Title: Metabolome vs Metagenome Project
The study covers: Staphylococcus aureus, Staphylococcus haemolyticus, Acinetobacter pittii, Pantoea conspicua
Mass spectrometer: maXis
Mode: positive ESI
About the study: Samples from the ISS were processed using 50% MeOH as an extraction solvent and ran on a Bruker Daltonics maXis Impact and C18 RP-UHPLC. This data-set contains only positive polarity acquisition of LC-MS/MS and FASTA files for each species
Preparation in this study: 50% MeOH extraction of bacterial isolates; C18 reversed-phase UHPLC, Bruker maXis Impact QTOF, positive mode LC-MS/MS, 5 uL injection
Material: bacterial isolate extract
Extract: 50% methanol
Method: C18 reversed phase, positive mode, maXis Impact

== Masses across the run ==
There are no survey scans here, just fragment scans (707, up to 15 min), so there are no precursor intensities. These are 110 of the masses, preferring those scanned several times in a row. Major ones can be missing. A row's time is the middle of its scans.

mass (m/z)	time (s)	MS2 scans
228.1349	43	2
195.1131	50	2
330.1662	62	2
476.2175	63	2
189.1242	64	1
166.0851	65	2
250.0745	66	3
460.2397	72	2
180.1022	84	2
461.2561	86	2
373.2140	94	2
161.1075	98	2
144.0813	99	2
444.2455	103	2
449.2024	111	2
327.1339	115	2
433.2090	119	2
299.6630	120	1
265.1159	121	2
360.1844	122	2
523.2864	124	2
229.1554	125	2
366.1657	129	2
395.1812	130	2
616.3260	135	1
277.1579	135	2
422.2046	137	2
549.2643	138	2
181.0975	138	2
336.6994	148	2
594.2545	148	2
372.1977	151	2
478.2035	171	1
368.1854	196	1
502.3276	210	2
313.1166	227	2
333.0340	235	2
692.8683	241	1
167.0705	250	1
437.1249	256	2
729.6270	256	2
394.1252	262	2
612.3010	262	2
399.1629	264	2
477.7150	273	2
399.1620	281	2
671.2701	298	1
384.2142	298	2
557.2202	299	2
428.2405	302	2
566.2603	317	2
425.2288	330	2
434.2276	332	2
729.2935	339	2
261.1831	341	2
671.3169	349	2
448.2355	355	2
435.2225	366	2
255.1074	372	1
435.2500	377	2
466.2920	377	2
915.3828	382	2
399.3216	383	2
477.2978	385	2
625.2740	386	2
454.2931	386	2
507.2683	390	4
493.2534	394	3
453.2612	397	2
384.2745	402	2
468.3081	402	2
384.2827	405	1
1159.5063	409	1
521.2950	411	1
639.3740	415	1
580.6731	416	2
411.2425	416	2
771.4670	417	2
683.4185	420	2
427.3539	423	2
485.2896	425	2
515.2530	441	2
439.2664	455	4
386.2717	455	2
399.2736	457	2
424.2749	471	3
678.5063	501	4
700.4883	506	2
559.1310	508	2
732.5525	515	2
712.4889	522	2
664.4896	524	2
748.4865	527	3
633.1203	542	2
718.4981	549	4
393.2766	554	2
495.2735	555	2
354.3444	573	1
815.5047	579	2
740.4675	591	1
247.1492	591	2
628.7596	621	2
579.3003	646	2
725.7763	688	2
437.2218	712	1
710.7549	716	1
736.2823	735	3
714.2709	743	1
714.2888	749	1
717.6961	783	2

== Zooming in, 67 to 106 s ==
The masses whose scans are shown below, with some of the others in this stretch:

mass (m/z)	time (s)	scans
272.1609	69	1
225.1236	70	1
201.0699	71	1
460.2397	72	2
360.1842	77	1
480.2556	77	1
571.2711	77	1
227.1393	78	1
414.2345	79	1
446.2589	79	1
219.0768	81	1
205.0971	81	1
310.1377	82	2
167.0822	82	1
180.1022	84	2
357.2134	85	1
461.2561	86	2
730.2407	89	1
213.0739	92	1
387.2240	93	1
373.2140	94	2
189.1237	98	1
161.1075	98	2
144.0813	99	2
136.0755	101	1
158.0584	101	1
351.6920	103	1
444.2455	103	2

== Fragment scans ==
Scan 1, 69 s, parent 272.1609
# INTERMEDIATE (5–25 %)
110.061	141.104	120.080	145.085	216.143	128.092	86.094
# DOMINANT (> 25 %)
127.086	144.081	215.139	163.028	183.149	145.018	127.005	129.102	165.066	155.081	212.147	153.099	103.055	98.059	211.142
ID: Ranked ion formulas (unconfirmed): C12H22N3O4+ 0.18. Fragments with one fitting formula: 120.080 C8H10N+, 110.061 C6H8NO+. Possible markers: 120.080 (phenylalanine immonium).

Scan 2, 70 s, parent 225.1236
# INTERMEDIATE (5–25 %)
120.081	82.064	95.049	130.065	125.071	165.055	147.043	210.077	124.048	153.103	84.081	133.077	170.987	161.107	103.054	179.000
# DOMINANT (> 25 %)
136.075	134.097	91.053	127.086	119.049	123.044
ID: Ion C11H17N2O3+, likely [M+H]+ of C11H16N2O3; structure open.
Fragment ions:
m/z 165.055 C9H9O3+ loss of C2H8N2
m/z 161.107 C10H13N2+ loss of CH2O2 + H2O
m/z 147.043 C9H7O2+
m/z 136.075 C8H10NO+ loss of C3H7NO2
m/z 134.097 C9H12N+ loss of C2H5NO3
m/z 130.065 C9H8N+
m/z 127.086 C6H11N2O+ loss of C5H6O2
m/z 125.071 C6H9N2O+
m/z 123.044 C7H7O2+
m/z 120.081 C8H10N+
m/z 119.049 C8H7O+
m/z 103.054 C8H7+
m/z 95.049 C6H7O+
m/z 91.053 C7H7+
m/z 84.081 C5H10N+

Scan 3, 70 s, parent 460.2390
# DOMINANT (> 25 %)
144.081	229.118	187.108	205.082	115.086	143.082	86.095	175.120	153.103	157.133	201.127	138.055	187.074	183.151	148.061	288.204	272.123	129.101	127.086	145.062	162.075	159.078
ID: Fragments with one fitting formula: 153.103 C8H13N2O+, 144.081 C10H10N+, 138.055 C7H8NO2+, 115.086 C5H11N2O+.

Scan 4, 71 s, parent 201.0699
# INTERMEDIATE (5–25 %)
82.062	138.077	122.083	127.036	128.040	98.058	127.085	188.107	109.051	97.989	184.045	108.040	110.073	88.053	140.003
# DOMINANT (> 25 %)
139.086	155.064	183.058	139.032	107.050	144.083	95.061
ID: Tentative composition C8H13N2O2S+.

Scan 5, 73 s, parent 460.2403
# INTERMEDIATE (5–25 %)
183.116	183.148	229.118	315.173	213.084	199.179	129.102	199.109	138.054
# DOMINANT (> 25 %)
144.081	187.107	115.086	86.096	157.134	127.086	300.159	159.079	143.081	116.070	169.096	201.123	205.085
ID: Tentative composition C19H34N5O8+. The call may need more than this one scan.
Fragment ions:
m/z 229.118 C10H17N2O4+
m/z 201.123 C9H17N2O3+
m/z 199.109 C9H15N2O3+
m/z 187.107 C8H15N2O3+
m/z 183.116 C14H15+
m/z 159.079 C9H9N3+•
m/z 157.134 C8H17N2O+
m/z 144.081 C10H10N+
m/z 143.081 C6H11N2O2+
m/z 138.054 C5H6N4O+•
m/z 129.102 C6H13N2O+
m/z 127.086 C6H11N2O+
m/z 116.070 C5H10NO2+
m/z 115.086 C5H11N2O+
m/z 86.096 C5H12N+

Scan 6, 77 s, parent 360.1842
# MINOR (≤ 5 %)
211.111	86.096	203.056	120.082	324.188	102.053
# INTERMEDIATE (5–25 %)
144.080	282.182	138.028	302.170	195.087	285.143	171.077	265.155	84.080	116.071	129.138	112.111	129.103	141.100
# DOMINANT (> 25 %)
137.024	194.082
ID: Fragments with one fitting formula: 144.080 C10H10N+, 129.138 C7H17N2+, 116.071 C5H10NO2+, 112.111 C7H14N+, 84.080 C5H10N+.

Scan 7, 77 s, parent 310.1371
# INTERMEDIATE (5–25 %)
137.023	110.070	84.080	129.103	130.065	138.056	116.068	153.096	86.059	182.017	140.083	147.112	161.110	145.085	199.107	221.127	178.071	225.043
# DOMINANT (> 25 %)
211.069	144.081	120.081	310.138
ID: Fragments with one fitting formula: 147.112 C6H15N2O2+, 144.081 C10H10N+, 130.065 C9H8N+, 129.103 C6H13N2O+, 120.081 C8H10N+, 84.080 C5H10N+. Possible markers: 130.065 (indole methylene), 120.081 (phenylalanine immonium), 84.080 (lysine or pipecolate immonium).

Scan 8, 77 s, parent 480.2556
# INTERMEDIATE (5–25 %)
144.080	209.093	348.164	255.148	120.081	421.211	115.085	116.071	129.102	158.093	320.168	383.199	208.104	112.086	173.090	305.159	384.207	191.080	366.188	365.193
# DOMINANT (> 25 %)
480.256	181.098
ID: Fragments with one fitting formula: 144.080 C10H10N+, 120.081 C8H10N+, 116.071 C5H10NO2+, 112.086 C5H10N3+. Possible markers: 120.081 (phenylalanine immonium).

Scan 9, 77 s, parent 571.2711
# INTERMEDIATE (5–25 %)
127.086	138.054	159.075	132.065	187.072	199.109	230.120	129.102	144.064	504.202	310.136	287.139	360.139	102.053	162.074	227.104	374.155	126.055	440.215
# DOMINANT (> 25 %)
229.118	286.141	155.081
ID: Fragments with one fitting formula: 132.065 C5H10NO3+.

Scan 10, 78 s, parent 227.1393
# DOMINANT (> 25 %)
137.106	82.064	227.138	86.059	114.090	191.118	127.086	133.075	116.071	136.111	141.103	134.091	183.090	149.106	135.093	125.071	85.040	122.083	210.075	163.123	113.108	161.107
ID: Ion C11H19N2O3+, likely [M+H]+ of C11H18N2O3; structure open. A better scan would help confirm this.
Fragment ions:
m/z 227.138 C11H19N2O3+ (precursor)
m/z 191.118 C11H15N2O+ loss of 2 H2O
m/z 183.090 C9H13NO3+•
m/z 163.123 C10H15N2+ loss of CH2O2 + H2O
m/z 161.107 C10H13N2+
m/z 141.103 C7H13N2O+ loss of C4H6O2
m/z 137.106 C8H13N2+ loss of C3H6O3
m/z 133.075 C8H9N2+
m/z 127.086 C6H11N2O+
m/z 125.071 C6H9N2O+
m/z 122.083 C7H10N2+•
m/z 116.071 C5H10NO2+
m/z 114.090 C6H12NO+
m/z 113.108 C6H13N2+
m/z 86.059 C4H8NO+
m/z 85.040 C3H5N2O+
m/z 82.064 C5H8N+

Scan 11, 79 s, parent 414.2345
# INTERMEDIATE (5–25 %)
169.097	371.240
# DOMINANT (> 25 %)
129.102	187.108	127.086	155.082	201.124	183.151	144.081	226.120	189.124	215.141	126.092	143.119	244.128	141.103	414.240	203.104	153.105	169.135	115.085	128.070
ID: Fragments with one fitting formula: 144.081 C10H10N+, 143.119 C7H15N2O+, 141.103 C7H13N2O+, 126.092 C7H12NO+.

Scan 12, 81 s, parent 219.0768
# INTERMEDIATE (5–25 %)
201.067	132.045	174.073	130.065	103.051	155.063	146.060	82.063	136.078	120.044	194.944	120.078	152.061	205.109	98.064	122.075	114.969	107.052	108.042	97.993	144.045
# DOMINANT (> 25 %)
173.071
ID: Ion C11H11N2O3+, likely [M+H]+ of C11H10N2O3; structure open.
Candidates for C11H10N2O3 [M+H]+, with the chance of each:
O=C(O)CCc1nc2ccccc2c(=O)[nH]1 (0.38)
not listed (0.62)
Fragment ions:
m/z 201.067 C11H9N2O2+ loss of H2O
m/z 173.071 C10H9N2O+ loss of CH2O2
m/z 146.060 C9H8NO+ loss of C2H3NO2
m/z 144.045 C9H6NO+ loss of C2H5NO2
m/z 132.045 C8H6NO+ loss of C3H5NO2
m/z 130.065 C9H8N+ loss of C2H3NO3
m/z 120.044 C7H6NO+ loss of C4H5NO2
m/z 103.051 C3H7N2O2+

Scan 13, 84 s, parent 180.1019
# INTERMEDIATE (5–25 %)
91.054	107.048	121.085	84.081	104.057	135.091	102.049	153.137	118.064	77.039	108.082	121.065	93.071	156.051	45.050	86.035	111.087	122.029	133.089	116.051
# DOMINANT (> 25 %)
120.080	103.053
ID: Ion C10H14NO2+, likely [M+H]+ of C10H13NO2; structure open.
Candidates for C10H13NO2 [M+H]+, with the chance of each:
Methyl l-phenylalaninate, COC(=O)C(N)Cc1ccccc1 (0.21)
N-(2-hydroxy-2-phenylethyl)acetamide, CC(=O)NCC(O)c1ccccc1 (0.03)
not listed (0.76)
Fragment ions:
m/z 121.065 C8H9O+ loss of C2H5NO
m/z 120.080 C8H10N+ loss of C2H4O2
m/z 108.082 C7H10N+ loss of C3H4O2
m/z 107.048 C7H7O+ loss of C3H7NO
m/z 103.053 C8H7+ loss of C2H7NO2
m/z 91.054 C7H7+ loss of C3H7NO2
m/z 84.081 C5H10N+ loss of C5H4O2
m/z 77.039 C6H5+

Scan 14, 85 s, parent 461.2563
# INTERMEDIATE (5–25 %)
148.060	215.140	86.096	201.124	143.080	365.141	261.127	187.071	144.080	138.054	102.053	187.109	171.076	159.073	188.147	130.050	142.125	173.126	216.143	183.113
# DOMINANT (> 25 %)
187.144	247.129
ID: Fragments with one fitting formula: 171.076 C7H11N2O3+, 144.080 C10H10N+, 130.050 C5H8NO3+, 86.096 C5H12N+. Possible markers: 86.096 (leucine or isoleucine immonium).

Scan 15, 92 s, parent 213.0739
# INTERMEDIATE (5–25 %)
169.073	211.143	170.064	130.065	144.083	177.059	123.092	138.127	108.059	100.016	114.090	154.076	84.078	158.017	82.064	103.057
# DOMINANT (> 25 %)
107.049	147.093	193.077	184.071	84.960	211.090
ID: Fragments with one fitting formula: 107.049 C7H7O+.

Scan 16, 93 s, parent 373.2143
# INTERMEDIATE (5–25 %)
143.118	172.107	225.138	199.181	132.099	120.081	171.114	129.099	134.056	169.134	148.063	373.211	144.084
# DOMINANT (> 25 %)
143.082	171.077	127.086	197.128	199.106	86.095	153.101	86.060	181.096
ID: Fragments with one fitting formula: 172.107 C7H14N3O2+, 169.134 C9H17N2O+, 143.118 C7H15N2O+, 120.081 C8H10N+, 86.060 C4H8NO+. Possible markers: 120.081 (phenylalanine immonium).

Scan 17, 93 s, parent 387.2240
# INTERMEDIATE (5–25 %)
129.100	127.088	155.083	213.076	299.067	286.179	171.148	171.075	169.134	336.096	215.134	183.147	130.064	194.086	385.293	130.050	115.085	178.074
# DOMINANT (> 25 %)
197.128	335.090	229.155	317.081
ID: Fragments with one fitting formula: 169.134 C9H17N2O+, 130.050 C5H8NO3+.

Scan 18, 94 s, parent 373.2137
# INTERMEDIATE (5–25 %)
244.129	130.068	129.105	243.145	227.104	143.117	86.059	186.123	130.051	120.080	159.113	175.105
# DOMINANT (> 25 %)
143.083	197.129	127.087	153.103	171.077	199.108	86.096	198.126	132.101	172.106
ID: Fragments with one fitting formula: 153.103 C8H13N2O+, 127.087 C6H11N2O+, 86.096 C5H12N+, 86.059 C4H8NO+. Possible markers: 86.096 (leucine or isoleucine immonium).

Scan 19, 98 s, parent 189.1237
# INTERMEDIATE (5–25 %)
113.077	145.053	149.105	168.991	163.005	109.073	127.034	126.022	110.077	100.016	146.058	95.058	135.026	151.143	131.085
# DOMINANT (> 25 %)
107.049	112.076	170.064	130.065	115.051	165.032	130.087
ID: Tentative composition C8H17N2O3+. Some main peaks are unassigned, so the spectrum may be mixed.

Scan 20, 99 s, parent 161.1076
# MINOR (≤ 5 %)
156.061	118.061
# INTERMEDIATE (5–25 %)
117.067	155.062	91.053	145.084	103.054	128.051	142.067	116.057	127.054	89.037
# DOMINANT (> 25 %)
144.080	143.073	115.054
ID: [M+H]+ of C10H12N2, probably Tryptamine, NCCc1c[nH]c2ccccc12. Class: Indoles and derivatives.
Candidates for C10H12N2 [M+H]+, with the chance of each:
Tryptamine, NCCc1c[nH]c2ccccc12 (0.82)
not listed (0.18)
Fragment ions:
m/z 144.080 C10H10N+ loss of NH3
m/z 143.073 C10H9N+•
m/z 115.054 C9H7+ loss of CH6N2
m/z 103.054 C8H7+ loss of C2H6N2

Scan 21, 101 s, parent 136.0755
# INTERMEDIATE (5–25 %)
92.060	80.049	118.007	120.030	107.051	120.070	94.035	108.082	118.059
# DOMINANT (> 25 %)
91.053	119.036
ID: Composition C8H10NO+; not identified further.
Fragment ions:
m/z 108.082 C7H10N+ loss of CO
m/z 91.053 C7H7+ loss of CH3NO
m/z 80.049 C5H6N+ loss of C3H4O

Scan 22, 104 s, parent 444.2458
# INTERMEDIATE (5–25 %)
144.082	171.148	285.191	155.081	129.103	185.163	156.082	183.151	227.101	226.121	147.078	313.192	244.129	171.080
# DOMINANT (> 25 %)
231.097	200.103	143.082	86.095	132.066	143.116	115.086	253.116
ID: Fragments with one fitting formula: 156.082 C11H10N+, 132.066 C5H10NO3+, 129.103 C6H13N2O+, 115.086 C5H11N2O+.

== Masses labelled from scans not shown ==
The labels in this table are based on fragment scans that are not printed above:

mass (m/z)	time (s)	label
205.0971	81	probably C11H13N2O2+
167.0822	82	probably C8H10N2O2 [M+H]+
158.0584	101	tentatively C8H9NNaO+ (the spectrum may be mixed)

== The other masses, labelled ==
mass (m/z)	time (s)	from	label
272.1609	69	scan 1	not assigned
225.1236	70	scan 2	probably C11H16N2O3 [M+H]+
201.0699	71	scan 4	tentatively C8H13N2O2S+
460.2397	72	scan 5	tentatively C19H34N5O8+
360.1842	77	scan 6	not assigned
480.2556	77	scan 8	not assigned
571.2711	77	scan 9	not assigned
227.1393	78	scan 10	probably C11H18N2O3 [M+H]+
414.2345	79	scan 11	not assigned
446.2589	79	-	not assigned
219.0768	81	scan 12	probably C11H10N2O3 [M+H]+
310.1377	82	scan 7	not assigned
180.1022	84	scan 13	probably C10H13NO2 [M+H]+
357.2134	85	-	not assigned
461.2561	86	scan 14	not assigned
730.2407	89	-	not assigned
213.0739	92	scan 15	not assigned
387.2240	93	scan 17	not assigned
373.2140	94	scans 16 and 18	not assigned
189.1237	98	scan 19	tentatively C8H17N2O3+ (the spectrum may be mixed)
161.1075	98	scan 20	likely Tryptamine, C10H12N2 [M+H]+
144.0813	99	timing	probably [M+H-NH3]+ of the molecule that gives 161.1075 (likely Tryptamine)
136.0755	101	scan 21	C8H10NO+
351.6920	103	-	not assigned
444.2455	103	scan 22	not assigned

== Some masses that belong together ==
- At 98 s, 2 masses probably come from one molecule, likely Tryptamine (C10H12N2): 161.1075 [M+H]+ and 144.0813 [M+H-NH3]+.